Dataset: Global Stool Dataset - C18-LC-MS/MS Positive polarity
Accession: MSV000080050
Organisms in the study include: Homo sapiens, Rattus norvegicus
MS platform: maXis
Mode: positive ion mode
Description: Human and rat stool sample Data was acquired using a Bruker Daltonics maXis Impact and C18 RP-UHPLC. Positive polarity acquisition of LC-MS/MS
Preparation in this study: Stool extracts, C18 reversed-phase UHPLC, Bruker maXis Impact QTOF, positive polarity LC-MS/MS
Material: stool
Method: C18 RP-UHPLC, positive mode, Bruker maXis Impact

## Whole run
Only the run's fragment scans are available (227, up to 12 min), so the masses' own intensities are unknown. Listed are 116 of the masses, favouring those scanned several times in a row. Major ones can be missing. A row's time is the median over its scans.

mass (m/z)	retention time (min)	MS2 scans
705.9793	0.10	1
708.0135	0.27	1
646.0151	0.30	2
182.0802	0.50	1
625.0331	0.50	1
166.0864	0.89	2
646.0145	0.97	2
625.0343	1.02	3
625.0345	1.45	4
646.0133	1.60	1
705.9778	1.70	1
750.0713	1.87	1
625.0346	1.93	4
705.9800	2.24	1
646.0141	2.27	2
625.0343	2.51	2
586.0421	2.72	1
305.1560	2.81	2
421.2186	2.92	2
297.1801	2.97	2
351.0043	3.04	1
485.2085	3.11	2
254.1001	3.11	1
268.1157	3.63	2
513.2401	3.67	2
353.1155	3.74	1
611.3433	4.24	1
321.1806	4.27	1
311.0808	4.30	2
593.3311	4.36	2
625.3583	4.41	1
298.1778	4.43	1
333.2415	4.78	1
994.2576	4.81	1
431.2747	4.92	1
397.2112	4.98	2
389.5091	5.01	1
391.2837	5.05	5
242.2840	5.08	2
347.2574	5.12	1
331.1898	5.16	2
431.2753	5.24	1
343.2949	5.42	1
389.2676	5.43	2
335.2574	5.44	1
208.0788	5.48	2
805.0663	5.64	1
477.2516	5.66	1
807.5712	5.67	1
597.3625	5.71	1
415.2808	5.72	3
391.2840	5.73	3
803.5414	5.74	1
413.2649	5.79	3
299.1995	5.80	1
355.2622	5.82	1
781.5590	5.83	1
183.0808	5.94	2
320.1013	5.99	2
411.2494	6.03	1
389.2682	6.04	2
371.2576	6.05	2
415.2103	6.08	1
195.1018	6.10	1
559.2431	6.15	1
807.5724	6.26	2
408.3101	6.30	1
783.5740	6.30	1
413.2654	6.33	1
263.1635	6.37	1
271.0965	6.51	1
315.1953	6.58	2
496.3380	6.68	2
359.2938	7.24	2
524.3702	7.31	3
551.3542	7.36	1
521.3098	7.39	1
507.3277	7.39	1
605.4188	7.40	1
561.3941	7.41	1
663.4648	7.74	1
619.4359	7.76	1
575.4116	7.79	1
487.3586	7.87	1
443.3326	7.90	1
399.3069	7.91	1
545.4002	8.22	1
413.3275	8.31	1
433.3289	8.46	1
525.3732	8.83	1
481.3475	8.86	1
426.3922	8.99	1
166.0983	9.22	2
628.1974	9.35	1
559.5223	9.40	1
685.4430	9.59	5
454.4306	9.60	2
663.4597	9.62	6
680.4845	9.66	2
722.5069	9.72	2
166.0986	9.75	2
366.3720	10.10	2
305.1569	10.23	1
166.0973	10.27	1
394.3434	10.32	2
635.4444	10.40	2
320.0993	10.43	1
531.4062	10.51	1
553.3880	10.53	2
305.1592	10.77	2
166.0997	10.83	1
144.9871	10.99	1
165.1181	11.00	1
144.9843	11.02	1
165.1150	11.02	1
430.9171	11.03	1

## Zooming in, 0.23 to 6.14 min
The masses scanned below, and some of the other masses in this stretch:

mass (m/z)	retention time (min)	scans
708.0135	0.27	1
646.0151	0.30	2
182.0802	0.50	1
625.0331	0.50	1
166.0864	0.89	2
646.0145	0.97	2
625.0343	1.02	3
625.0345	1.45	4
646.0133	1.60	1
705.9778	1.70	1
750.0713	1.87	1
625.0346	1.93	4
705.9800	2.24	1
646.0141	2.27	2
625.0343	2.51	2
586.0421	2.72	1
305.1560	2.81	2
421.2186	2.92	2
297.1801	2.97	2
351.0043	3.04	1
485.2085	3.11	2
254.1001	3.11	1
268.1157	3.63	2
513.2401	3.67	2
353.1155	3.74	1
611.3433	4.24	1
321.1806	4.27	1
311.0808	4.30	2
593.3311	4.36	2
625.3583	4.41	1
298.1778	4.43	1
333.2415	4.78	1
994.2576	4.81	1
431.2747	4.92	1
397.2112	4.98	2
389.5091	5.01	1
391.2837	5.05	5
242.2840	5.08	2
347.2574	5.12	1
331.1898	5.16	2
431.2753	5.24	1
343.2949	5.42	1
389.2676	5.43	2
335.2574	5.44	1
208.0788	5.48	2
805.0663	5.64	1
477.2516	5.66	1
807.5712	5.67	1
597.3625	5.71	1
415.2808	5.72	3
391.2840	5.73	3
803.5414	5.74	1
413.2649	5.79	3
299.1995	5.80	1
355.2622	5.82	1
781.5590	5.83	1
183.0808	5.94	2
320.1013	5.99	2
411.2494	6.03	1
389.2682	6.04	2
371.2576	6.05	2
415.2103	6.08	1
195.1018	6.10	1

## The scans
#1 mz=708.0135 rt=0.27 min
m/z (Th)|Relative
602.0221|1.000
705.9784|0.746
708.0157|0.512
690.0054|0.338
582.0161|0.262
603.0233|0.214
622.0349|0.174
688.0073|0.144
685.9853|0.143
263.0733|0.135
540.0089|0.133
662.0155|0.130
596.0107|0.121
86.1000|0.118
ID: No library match. Formula: undetermined. Neutral losses: H2O to 690.0054, HF to 688.0073.

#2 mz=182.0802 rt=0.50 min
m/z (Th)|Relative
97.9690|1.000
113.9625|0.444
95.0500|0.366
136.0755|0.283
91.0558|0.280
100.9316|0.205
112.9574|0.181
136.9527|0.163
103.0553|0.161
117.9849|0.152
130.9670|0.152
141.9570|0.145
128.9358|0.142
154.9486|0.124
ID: Best ion formula, uncertain: C9H12NO3+. Some main peaks are unassigned, so the spectrum may be mixed.

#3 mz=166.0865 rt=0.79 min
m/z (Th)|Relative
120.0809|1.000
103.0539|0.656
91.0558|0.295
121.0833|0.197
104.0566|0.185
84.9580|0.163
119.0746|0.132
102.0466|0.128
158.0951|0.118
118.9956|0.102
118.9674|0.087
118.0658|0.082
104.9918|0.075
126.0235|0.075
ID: Ion C9H12NO2+, likely [M+H]+ of C9H11NO2; structure open. Confidence 0.88.
Possible structures for C9H11NO2 [M+H]+ (probability): Phenylalanine, NC(Cc1ccccc1)C(=O)O, p=0.11; something else, p=0.89
Assigned peaks: 103.0539 C8H7+ (CH5NO2 lost); 118.0658 C8H8N+ (CH4O2 lost); 120.0809 C8H10N+ (CH2O2 lost)

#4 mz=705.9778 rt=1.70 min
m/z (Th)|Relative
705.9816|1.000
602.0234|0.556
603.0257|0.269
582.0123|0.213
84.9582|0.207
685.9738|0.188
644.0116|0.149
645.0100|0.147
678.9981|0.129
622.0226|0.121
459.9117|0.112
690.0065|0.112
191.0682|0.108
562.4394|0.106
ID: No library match. Formula: undetermined. Neutral losses: HF to 685.9738.

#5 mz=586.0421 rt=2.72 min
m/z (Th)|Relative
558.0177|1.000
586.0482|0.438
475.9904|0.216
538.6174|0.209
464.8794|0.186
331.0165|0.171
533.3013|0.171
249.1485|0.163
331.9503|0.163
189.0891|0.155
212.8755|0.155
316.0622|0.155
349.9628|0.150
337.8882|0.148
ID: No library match. Tentative formulas, best first: C15H23N3NaO16P2+ 0.10.

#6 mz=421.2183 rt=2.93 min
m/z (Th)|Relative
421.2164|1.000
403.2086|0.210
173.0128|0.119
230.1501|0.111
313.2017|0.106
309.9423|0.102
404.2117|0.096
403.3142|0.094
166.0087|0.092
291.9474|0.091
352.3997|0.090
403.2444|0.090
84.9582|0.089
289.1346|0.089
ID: Best ion formula, uncertain: C21H34NaO7+. A better scan would help confirm this.

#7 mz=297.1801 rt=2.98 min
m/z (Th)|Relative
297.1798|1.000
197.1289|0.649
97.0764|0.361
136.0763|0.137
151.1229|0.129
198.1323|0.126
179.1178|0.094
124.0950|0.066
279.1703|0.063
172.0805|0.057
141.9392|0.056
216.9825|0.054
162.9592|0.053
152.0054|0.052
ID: Best ion formula, uncertain: C15H25N2O4+. A better scan would help confirm this. Confidence 0.72.
Assigned peaks: 97.0764 C5H9N2+; 136.0763 C8H10NO+; 151.1229 C9H15N2+; 179.1178 C10H15N2O+; 197.1289 C10H17N2O2+; 279.1703 C15H23N2O3+ (H2O lost); 297.1798 precursor

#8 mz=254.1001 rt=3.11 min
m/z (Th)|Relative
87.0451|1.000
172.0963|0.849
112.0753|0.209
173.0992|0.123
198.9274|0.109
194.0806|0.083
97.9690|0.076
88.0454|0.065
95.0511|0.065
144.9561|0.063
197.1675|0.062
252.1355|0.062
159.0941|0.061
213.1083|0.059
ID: Ion C10H17NNaO5+, likely [M+Na]+ of C10H17NO5; structure open. Another ion of the same compound would help confirm this. Confidence 0.76.
Assigned peaks: 87.0451 C4H7O2+; 112.0753 C6H10NO+; 172.0963 C8H14NO3+ (C2H3NaO2 lost); 194.0806 C10H12NO3+

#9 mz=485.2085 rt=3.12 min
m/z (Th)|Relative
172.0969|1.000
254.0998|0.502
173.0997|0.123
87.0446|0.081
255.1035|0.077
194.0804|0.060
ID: Elutes with scan 8, and together they fit one molecule, C10H17NO5, as [M+Na]+ there and [2M+Na]+ here. So this ion is probably C20H34N2NaO10+.
Assigned peaks: 87.0446 C4H7O2+; 172.0969 C8H14NO3+; 254.0998 C10H17NNaO5+

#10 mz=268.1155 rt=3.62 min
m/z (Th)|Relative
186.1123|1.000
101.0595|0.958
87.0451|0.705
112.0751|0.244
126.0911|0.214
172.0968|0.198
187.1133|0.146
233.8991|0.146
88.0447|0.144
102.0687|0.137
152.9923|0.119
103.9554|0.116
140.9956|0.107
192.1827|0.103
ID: Best ion formula, uncertain: C11H19NNaO5+. Another ion of the same compound would help confirm this. Confidence 0.77.
Assigned peaks: 87.0451 C4H7O2+; 101.0595 C5H9O2+; 112.0751 C6H10NO+; 126.0911 C7H12NO+; 172.0968 C8H14NO3+ (C3H5NaO2 lost); 186.1123 C9H16NO3+ (C2H3NaO2 lost)

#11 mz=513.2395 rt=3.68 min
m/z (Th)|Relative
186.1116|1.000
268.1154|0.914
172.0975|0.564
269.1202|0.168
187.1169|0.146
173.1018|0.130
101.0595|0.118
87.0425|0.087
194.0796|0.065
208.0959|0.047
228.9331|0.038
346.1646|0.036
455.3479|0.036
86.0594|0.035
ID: Best ion formula, uncertain: C22H38N2NaO10+. Confidence 0.78.
Assigned peaks: 101.0595 C5H9O2+; 172.0975 C8H14NO3+; 268.1154 C11H19NNaO5+

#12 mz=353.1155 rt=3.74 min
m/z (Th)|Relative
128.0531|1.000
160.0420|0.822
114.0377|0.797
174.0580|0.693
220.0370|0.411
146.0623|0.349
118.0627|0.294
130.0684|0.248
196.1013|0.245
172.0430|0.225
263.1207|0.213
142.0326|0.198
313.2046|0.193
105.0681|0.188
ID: Tentatively Benzylpenicilloic acid, CC1(C)SC(C(NC(=O)Cc2ccccc2)C(=O)O)NC1C(=O)O (C16H20N2O5S, [M+H]+). Confidence 0.60. Likely class: Carboxylic acids and derivatives. A better scan would help confirm this.
Possible structures for C16H20N2O5S [M+H]+ (probability): Benzylpenicilloic acid, CC1(C)SC(C(NC(=O)Cc2ccccc2)C(=O)O)NC1C(=O)O, p=0.60; CC1(C)C(C(=O)O)N2C(=O)C(NC(=O)Cc3ccccc3)C2[SH]1O, p=0.06; something else, p=0.34
Assigned peaks: 114.0377 C5H8NS+; 128.0531 C6H10NS+; 130.0684 C6H12NS+; 142.0326 C6H8NOS+; 146.0623 C6H12NOS+; 160.0420 C6H10NO2S+; 172.0430 C7H10NO2S+; 174.0580 C7H12NO2S+; 263.1207 C14H19N2OS+ (C2H2O4 lost)

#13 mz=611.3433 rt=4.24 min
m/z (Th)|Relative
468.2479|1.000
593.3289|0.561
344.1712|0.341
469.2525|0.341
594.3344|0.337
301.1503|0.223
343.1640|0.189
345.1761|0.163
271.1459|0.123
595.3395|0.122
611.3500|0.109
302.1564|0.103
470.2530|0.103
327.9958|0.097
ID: Ion C33H47N4O7+, likely [M+H]+ of C33H46N4O7; structure open. Confidence 0.92. Likely class: Tetrapyrroles and derivatives.
Possible structures for C33H46N4O7 [M+H]+ (probability): CCC1C(C=C2NC(Cc3[nH]c(CC4NC(=O)C(C(C)O)=C4C)c(C)c3CCC(=O)O)=C(CCC(=O)O)C2C)NC(=O)C1C, p=0.06; CC=C1C(O)NC(Cc2[nH]c(C=c3[nH]c(=C(O)C4NC(=O)C(C)C4CC)c(C)c3CCC(=O)O)c(CCC(=O)O)c2C)C1C, p=0.06; something else, p=0.88
Assigned peaks: 301.1503 C12H21N4O5+; 344.1712 C16H26NO7+; 468.2479 C26H34N3O5+; 593.3289 C33H45N4O6+ (H2O lost); 611.3500 precursor

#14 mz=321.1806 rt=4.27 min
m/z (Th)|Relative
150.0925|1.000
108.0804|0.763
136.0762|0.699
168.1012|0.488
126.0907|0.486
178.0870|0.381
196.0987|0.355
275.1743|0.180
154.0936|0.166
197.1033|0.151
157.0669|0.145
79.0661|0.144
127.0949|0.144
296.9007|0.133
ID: Ion C17H25N2O4+, likely [M+H]+ of C17H24N2O4; structure open. Confidence 0.80.
Assigned peaks: 108.0804 C7H10N+; 126.0907 C7H12NO+; 136.0762 C8H10NO+; 150.0925 C9H12NO+; 168.1012 C9H14NO2+; 178.0870 C10H12NO2+; 275.1743 C16H23N2O2+ (CH2O2 lost)

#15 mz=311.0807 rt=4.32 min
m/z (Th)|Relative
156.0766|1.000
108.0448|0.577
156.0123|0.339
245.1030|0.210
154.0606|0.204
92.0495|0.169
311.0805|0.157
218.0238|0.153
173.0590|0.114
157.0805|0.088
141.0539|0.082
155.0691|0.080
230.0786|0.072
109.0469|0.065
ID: Likely Sulfadimethoxine, COc1cc(NS(=O)(=O)c2ccc(N)cc2)nc(OC)n1 (C12H14N4O4S, [M+H]+). Confidence 0.77. Likely class: Benzene and substituted derivatives.
Possible structures for C12H14N4O4S [M+H]+ (probability): Sulfadimethoxine, COc1cc(NS(=O)(=O)c2ccc(N)cc2)nc(OC)n1, p=0.77; sulphamoprine, COc1cc(OC)nc(NS(=O)(=O)c2ccc(N)cc2)n1, p=0.09; Sulfadoxine, COc1ncnc(NS(=O)(=O)c2ccc(N)cc2)c1OC, p=0.05; something else, p=0.09
Assigned peaks: 92.0495 C6H6N+; 108.0448 C6H6NO+; 141.0539 C7H9O3+; 154.0606 C6H8N3O2+; 156.0123 C6H6NO2S+; 156.0766 C6H10N3O2+; 218.0238 C6H8N3O4S+ (C6H7N lost); 245.1030 C12H13N4O2+ (H2O2S lost); 311.0805 precursor

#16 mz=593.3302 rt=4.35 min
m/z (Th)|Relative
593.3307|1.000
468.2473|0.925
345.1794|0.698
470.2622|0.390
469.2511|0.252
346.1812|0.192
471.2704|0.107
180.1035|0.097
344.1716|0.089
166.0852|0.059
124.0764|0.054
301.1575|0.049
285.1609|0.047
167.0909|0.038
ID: Tentatively Urobilinogen, CCC1=C(C)C(Cc2[nH]c(Cc3[nH]c(CC4NC(=O)C(C)=C4CC)c(C)c3CCC(=O)O)c(CCC(=O)O)c2C)NC1=O (C33H44N4O6, [M+H]+). Confidence 0.56. Likely class: Tetrapyrroles and derivatives.
Possible structures for C33H44N4O6 [M+H]+ (probability): Urobilinogen, CCC1=C(C)C(Cc2[nH]c(Cc3[nH]c(CC4NC(=O)C(C)=C4CC)c(C)c3CCC(=O)O)c(CCC(=O)O)c2C)NC1=O, p=0.56; CCC=C(C)C(Cc1[nH]c(C=C2N=C(CC3NC(=O)C(C)=C3CC)C(C)=C2CCC(=O)O)c(CCC(=O)O)c1C)NC=O, p=0.04; CCC1=C(C)C(Cc2[nH]c(Cc3[nH]c(CC4NC(=O)C(CC)=C4C)c(C)c3CCC(=O)O)c(CCC(=O)O)c2C)NC1=O, p=0.04; something else, p=0.36
Assigned peaks: 124.0764 C7H10NO+; 167.0909 C6H15O5+; 285.1609 C17H21N2O2+; 301.1575 C22H21O+; 468.2473 C26H34N3O5+; 470.2622 C26H36N3O5+; 471.2704 C28H39O6+; 593.3307 precursor

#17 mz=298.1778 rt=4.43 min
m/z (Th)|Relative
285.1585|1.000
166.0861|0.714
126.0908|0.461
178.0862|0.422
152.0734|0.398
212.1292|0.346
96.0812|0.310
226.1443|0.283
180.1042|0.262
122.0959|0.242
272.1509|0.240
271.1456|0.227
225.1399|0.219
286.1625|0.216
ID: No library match. Formula: undetermined. Low-mass fragments fit 96.0812 C6H10N+.

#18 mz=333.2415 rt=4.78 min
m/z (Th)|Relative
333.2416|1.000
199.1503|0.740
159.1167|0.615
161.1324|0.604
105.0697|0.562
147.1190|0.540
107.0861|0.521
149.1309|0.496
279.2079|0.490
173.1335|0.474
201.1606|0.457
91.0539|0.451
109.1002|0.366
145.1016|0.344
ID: The ion is C21H33O3+. Confidence 1.00. Likely class: Steroids and steroid derivatives.
Assigned peaks: 91.0539 C7H7+; 105.0697 C8H9+; 107.0861 C8H11+; 109.1002 C8H13+; 145.1016 C11H13+; 159.1167 C12H15+; 161.1324 C12H17+; 173.1335 C13H17+; 333.2416 precursor

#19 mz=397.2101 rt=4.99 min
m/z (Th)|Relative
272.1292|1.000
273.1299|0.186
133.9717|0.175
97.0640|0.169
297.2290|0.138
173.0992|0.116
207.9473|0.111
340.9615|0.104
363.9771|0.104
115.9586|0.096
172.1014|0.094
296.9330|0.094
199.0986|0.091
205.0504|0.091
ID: Ion C23H29N2O4+, likely [M+H]+ of C23H28N2O4; structure open. A better scan would help confirm this. Confidence 0.72.
Assigned peaks: 97.0640 C6H9O+; 205.0504 C11H9O4+; 272.1292 C16H18NO3+

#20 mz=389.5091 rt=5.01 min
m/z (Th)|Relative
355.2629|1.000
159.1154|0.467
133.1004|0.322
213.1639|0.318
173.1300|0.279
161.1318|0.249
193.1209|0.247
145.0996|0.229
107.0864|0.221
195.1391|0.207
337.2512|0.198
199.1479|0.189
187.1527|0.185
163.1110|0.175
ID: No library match. Formula: undetermined. Low-mass fragments fit 107.0864 C8H11+.

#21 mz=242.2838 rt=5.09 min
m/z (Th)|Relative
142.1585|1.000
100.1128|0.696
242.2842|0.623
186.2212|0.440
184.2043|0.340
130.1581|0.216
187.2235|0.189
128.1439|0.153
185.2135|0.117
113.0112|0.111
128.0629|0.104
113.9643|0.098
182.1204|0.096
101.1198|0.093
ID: The ion is C16H36N+. Confidence 1.00. Likely class: Organonitrogen compounds.
Assigned peaks: 100.1128 C6H14N+; 128.1439 C8H18N+; 130.1581 C8H20N+; 142.1585 C9H20N+; 186.2212 C12H28N+ (C4H8 lost); 242.2842 precursor

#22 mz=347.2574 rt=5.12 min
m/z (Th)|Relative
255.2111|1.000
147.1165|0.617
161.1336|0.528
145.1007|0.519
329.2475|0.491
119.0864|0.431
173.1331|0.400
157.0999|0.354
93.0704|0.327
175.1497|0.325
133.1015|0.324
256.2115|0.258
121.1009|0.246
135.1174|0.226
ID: The ion is C22H35O3+. Confidence 1.00. Likely class: Steroids and steroid derivatives.
Possible structures (probability): CC1C(=O)OC2CC3C4CCC5CC(O)CCC5(C)C4CCC3(C)C21 as [M+H]+, p=0.13; Dinordeoxycholic acid, CC(C(=O)O)C1CCC2C3CCC4CC(O)CCC4(C)C3CC(O)C12C as [M+H-H2O]+, p=0.06; Bis-nor-chenodeoxycholic-acid, CC(C(=O)O)C1CCC2C3C(O)CC4CC(O)CCC4(C)C3CCC12C as [M+H-H2O]+, p=0.04; something else, p=0.77
Assigned peaks: 93.0704 C7H9+; 119.0864 C9H11+; 121.1009 C9H13+; 133.1015 C10H13+; 135.1174 C10H15+; 145.1007 C11H13+; 147.1165 C11H15+; 157.0999 C12H13+; 161.1336 C12H17+; 173.1331 C13H17+; 175.1497 C13H19+; 255.2111 C19H27+ (C3H8O3 lost); 329.2475 C22H33O2+ (H2O lost)

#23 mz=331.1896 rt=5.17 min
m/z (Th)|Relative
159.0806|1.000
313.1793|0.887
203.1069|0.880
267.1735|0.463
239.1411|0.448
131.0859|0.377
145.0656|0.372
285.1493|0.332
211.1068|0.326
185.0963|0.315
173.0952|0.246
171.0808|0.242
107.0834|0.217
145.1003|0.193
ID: Formula only (level 4): ion C20H27O4+; adduct uncertain.
Assigned peaks: 131.0859 C10H11+; 145.0656 C10H9O+; 145.1003 C11H13+; 159.0806 C11H11O+; 171.0808 C12H11O+; 173.0952 C12H13O+; 185.0963 C13H13O+; 203.1069 C13H15O2+; 239.1411 C17H19O+ (C3H8O3 lost); 267.1735 C19H23O+ (CH2O2 + H2O lost); 285.1493 C18H21O3+ (C2H6O lost); 313.1793 C20H25O3+ (H2O lost)

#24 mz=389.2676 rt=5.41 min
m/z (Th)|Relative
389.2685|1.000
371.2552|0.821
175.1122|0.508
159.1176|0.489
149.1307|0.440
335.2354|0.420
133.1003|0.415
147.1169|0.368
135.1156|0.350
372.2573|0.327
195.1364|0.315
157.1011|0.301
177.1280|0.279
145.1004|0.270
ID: The ion is C24H37O4+. Confidence 0.99. Likely class: Steroids and steroid derivatives.
Assigned peaks: 133.1003 C10H13+; 135.1156 C10H15+; 145.1004 C11H13+; 147.1169 C11H15+; 157.1011 C12H13+; 159.1176 C12H15+; 175.1122 C12H15O+; 177.1280 C12H17O+; 195.1364 C12H19O2+; 335.2354 C24H31O+ (3 H2O lost); 371.2552 C24H35O3+ (H2O lost); 389.2685 precursor

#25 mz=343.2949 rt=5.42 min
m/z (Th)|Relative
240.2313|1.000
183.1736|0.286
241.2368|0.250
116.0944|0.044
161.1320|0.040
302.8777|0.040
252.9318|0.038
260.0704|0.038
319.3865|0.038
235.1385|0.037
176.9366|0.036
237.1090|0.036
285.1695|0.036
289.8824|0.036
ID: The ion is C19H39N2O3+. Confidence 0.99. Likely class: Carboxylic acids and derivatives.
Assigned peaks: 183.1736 C12H23O+; 240.2313 C15H30NO+

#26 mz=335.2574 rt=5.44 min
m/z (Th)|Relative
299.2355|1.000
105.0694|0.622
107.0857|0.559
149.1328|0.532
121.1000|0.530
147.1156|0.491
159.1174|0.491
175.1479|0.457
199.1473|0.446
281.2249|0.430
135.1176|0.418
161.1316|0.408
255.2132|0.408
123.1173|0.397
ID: Formula C21H34O3, ion [M+H]+. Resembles 11-Keto-pregnanediol (CC(O)C1CCC2C3CCC4CC(O)CCC4(C)C3C(=O)CC12C) but not peak for peak; possibly an isomer.
Assigned peaks: 105.0694 C8H9+; 107.0857 C8H11+; 121.1000 C9H13+; 123.1173 C9H15+; 135.1176 C10H15+; 147.1156 C11H15+; 149.1328 C11H17+; 159.1174 C12H15+; 161.1316 C12H17+; 175.1479 C13H19+; 281.2249 C21H29+ (3 H2O lost); 299.2355 C21H31O+ (2 H2O lost)

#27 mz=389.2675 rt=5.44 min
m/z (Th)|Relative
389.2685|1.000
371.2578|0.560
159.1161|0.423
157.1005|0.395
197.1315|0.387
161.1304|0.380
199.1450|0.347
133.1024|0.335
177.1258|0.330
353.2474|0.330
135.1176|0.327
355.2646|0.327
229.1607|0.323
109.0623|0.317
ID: The ion is C24H37O4+.

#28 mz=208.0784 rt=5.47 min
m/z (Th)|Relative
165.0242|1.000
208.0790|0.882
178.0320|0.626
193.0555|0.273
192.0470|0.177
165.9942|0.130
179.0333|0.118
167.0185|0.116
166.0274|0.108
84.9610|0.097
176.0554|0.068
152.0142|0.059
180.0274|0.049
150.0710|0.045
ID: Ion C11H14NOS+, likely [M+H]+ of C11H13NOS; structure open. A better scan would help confirm this. Confidence 0.78.
Assigned peaks: 178.0320 C9H8NOS+ (C2H6 lost); 192.0470 C10H10NOS+ (CH4 lost); 208.0790 precursor

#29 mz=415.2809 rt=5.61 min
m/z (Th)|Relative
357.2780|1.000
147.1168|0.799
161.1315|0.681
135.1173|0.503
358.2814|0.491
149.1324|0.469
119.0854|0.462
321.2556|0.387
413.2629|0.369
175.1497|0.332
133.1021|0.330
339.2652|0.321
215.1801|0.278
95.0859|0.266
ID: The ion is C24H40NaO4+. Confidence 1.00. Likely class: Steroids and steroid derivatives.
Assigned peaks: 95.0859 C7H11+; 119.0854 C9H11+; 133.1021 C10H13+; 135.1173 C10H15+; 147.1168 C11H15+; 149.1324 C11H17+; 161.1315 C12H17+; 215.1801 C16H23+; 339.2652 C22H36NaO+ (C2H4O3 lost)

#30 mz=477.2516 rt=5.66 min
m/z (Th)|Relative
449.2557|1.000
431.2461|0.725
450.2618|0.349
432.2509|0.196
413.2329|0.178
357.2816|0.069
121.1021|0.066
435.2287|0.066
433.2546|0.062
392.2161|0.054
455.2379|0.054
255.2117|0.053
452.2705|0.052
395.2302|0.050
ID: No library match. Formula: undetermined. Neutral losses: CO to 449.2557, CH2O2 to 431.2461. Low-mass fragments fit 121.1021 C9H13+.

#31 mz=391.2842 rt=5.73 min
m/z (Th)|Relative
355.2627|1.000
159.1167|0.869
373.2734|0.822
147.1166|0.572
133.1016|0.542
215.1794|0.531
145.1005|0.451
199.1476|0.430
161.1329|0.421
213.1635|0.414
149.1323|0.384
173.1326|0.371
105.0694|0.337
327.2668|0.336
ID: Ion C24H39O4+, likely [M+H]+ of C24H38O4; structure open. Confidence 0.79. Likely class: Steroids and steroid derivatives.
Possible structures for C24H38O4 [M+H]+ (probability): CC(CCC(=O)O)C1CCC2C3CC(=O)C4CC(O)CCC4(C)C3CCC12C, p=0.09; 3beta,7beta-Dihydroxychol-5-en-24-oic Acid, CC(CCC(=O)O)C1CCC2C3C(O)C=C4CC(O)CCC4(C)C3CCC12C, p=0.05; something else, p=0.86
Assigned peaks: 105.0694 C8H9+; 133.1016 C10H13+; 145.1005 C11H13+; 147.1166 C11H15+; 149.1323 C11H17+; 159.1167 C12H15+; 161.1329 C12H17+; 173.1326 C13H17+; 199.1476 C15H19+; 213.1635 C16H21+; 215.1794 C16H23+; 327.2668 C23H35O+ (CH2O2 + H2O lost); 355.2627 C24H35O2+ (2 H2O lost); 373.2734 C24H37O3+ (H2O lost)

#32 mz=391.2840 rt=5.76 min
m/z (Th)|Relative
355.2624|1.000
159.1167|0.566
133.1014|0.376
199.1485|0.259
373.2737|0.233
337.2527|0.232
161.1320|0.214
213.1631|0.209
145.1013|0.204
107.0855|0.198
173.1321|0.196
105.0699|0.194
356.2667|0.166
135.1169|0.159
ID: Ion C24H39O4+, likely [M+H]+ of C24H38O4; structure open. Confidence 0.80. Likely class: Steroids and steroid derivatives.
Possible structures for C24H38O4 [M+H]+ (probability): CC(CCC(=O)O)C1CCC2C3CC(=O)C4CC(O)CCC4(C)C3CCC12C, p=0.09; 3beta,7beta-Dihydroxychol-5-en-24-oic Acid, CC(CCC(=O)O)C1CCC2C3C(O)C=C4CC(O)CCC4(C)C3CCC12C, p=0.05; something else, p=0.86
Assigned peaks: 105.0699 C8H9+; 107.0855 C8H11+; 133.1014 C10H13+; 135.1169 C10H15+; 145.1013 C11H13+; 159.1167 C12H15+; 161.1320 C12H17+; 173.1321 C13H17+; 199.1485 C15H19+; 213.1631 C16H21+; 337.2527 C24H33O+ (3 H2O lost); 355.2624 C24H35O2+ (2 H2O lost); 373.2737 C24H37O3+ (H2O lost)

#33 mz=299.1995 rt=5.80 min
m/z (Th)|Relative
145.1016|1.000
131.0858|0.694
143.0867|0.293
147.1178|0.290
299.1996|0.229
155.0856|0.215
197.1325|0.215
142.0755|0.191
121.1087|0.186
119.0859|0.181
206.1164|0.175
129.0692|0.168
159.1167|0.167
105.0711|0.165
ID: The ion is C20H27O2+. Confidence 0.99.
Assigned peaks: 105.0711 C8H9+; 119.0859 C9H11+; 129.0692 C10H9+; 131.0858 C10H11+; 143.0867 C11H11+; 145.1016 C11H13+; 147.1178 C11H15+; 155.0856 C12H11+; 159.1167 C12H15+; 197.1325 C15H17+; 299.1996 precursor

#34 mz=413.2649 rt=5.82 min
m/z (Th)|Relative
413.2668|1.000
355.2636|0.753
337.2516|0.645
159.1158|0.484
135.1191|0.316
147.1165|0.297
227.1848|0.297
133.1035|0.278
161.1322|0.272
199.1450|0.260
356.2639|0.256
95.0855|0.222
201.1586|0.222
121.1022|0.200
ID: Elutes with scan 31, and the two masses fit one molecule, C24H38O4, as [M+H]+ there and [M+Na]+ here. The ion is then C24H38NaO4+.
Possible structures for C24H38O4 [M+Na]+ (probability): 3a,7k-chenodeoxy-cholic-acid, CC(CCC(=O)O)C1CCC2C3C(=O)CC4CC(O)CCC4(C)C3CCC12C, p=0.11; 12-Ketolithocholic acid, CC(CCC(=O)O)C1CCC2C3CCC4CC(O)CCC4(C)C3CC(=O)C12C, p=0.03; something else, p=0.86
Assigned peaks: 95.0855 C7H11+; 121.1022 C9H13+; 147.1165 C11H15+; 161.1322 C12H17+; 413.2668 precursor

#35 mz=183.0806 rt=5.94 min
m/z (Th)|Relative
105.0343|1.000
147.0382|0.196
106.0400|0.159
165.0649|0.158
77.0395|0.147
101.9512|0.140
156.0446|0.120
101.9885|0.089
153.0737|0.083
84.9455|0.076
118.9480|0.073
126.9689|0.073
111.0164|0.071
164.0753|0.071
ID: Ion C13H11O+, likely [M+H]+ of C13H10O; structure open. Confidence 0.94.
Possible structures for C13H10O [M+H]+ (probability): Benzophenone, O=C(c1ccccc1)c1ccccc1, p=0.38; Atractylodin, CC=CC#CC#CC=Cc1ccco1, p=0.12; Carlina oxide, C(#Cc1ccco1)Cc1ccccc1, p=0.05; something else, p=0.45
Assigned peaks: 77.0395 C6H5+; 105.0343 C7H5O+ (C6H6 lost)

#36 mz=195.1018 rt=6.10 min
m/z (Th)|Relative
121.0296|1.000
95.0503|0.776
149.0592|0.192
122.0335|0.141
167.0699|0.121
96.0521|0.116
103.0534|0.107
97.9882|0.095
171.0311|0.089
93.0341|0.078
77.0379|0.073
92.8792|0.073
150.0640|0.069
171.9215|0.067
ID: The ion is C11H15O3+. Confidence 1.00.
Possible structures for C11H14O3 [M+H]+ (probability): Butyl paraben, CCCCOC(=O)c1ccc(O)cc1, p=0.28; something else, p=0.72
Assigned peaks: 77.0379 C6H5+; 93.0341 C6H5O+; 95.0503 C6H7O+; 103.0534 C8H7+ (C3H8O3 lost); 121.0296 C7H5O2+ (C4H10O lost); 149.0592 C9H9O2+ (C2H6O lost); 167.0699 C9H11O3+ (C2H4 lost)

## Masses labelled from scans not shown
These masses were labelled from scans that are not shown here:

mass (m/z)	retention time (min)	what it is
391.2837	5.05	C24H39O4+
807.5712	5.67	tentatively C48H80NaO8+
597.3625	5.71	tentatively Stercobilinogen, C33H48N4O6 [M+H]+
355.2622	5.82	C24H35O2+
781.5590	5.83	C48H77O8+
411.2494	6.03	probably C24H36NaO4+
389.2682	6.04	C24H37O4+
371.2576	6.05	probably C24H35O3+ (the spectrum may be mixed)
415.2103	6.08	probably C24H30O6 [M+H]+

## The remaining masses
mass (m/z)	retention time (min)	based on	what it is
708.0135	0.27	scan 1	unlabelled
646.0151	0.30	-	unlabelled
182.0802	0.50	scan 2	tentatively C9H12NO3+ (the spectrum may be mixed)
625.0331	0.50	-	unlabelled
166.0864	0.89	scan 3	probably C9H11NO2 [M+H]+
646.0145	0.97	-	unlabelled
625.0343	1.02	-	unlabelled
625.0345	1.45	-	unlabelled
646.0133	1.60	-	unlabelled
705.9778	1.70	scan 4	unlabelled
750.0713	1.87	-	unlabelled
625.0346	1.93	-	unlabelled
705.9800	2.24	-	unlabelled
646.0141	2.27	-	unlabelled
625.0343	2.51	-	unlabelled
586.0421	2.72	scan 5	unlabelled
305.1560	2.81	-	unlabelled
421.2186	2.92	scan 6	tentatively C21H34NaO7+
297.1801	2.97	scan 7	tentatively C15H25N2O4+
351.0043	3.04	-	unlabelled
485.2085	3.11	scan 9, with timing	probably [2M+Na]+ of the molecule that gives 254.1001 (C10H17NO5)
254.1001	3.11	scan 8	probably C10H17NO5 [M+Na]+
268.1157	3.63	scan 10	tentatively C11H19NNaO5+
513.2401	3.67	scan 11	tentatively C22H38N2NaO10+
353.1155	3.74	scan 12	tentatively Benzylpenicilloic acid, C16H20N2O5S [M+H]+
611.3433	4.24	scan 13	probably C33H46N4O7 [M+H]+
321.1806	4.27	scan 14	probably C17H24N2O4 [M+H]+
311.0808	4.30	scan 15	likely Sulfadimethoxine, C12H14N4O4S [M+H]+, often an added standard
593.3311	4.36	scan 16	tentatively Urobilinogen, C33H44N4O6 [M+H]+
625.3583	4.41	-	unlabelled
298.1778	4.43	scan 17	unlabelled
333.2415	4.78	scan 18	C21H33O3+
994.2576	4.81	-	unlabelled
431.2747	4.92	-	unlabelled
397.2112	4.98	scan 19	probably C23H28N2O4 [M+H]+
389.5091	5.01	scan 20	unlabelled
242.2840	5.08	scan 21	C16H36N+
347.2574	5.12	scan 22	C22H35O3+
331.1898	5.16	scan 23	C20H27O4+
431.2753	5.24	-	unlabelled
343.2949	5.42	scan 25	C19H39N2O3+
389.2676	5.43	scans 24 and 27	C24H37O4+
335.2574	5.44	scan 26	tentatively 11-Keto-pregnanediol or an isomer, C21H34O3 [M+H]+
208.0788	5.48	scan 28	probably C11H13NOS [M+H]+
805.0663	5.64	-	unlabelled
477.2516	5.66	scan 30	unlabelled
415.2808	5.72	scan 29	C24H40NaO4+
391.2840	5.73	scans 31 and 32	probably C24H38O4 [M+H]+
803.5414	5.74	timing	probably [2M+Na]+ of the molecule that gives 391.2840 (C24H38O4)
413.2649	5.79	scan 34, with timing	probably [M+Na]+ of the molecule that gives 391.2840 (C24H38O4)
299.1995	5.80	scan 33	C20H27O2+
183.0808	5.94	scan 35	probably C13H10O [M+H]+
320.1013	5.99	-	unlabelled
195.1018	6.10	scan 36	C11H15O3+

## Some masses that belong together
- At 3.11 min, 2 masses probably come from one molecule, C10H17NO5: 254.1001 [M+Na]+ and 485.2085 [2M+Na]+.
- At 5.73 min, 3 masses probably come from one molecule, C24H38O4: 391.2840 [M+H]+, 413.2649 [M+Na]+ and 803.5414 [2M+Na]+.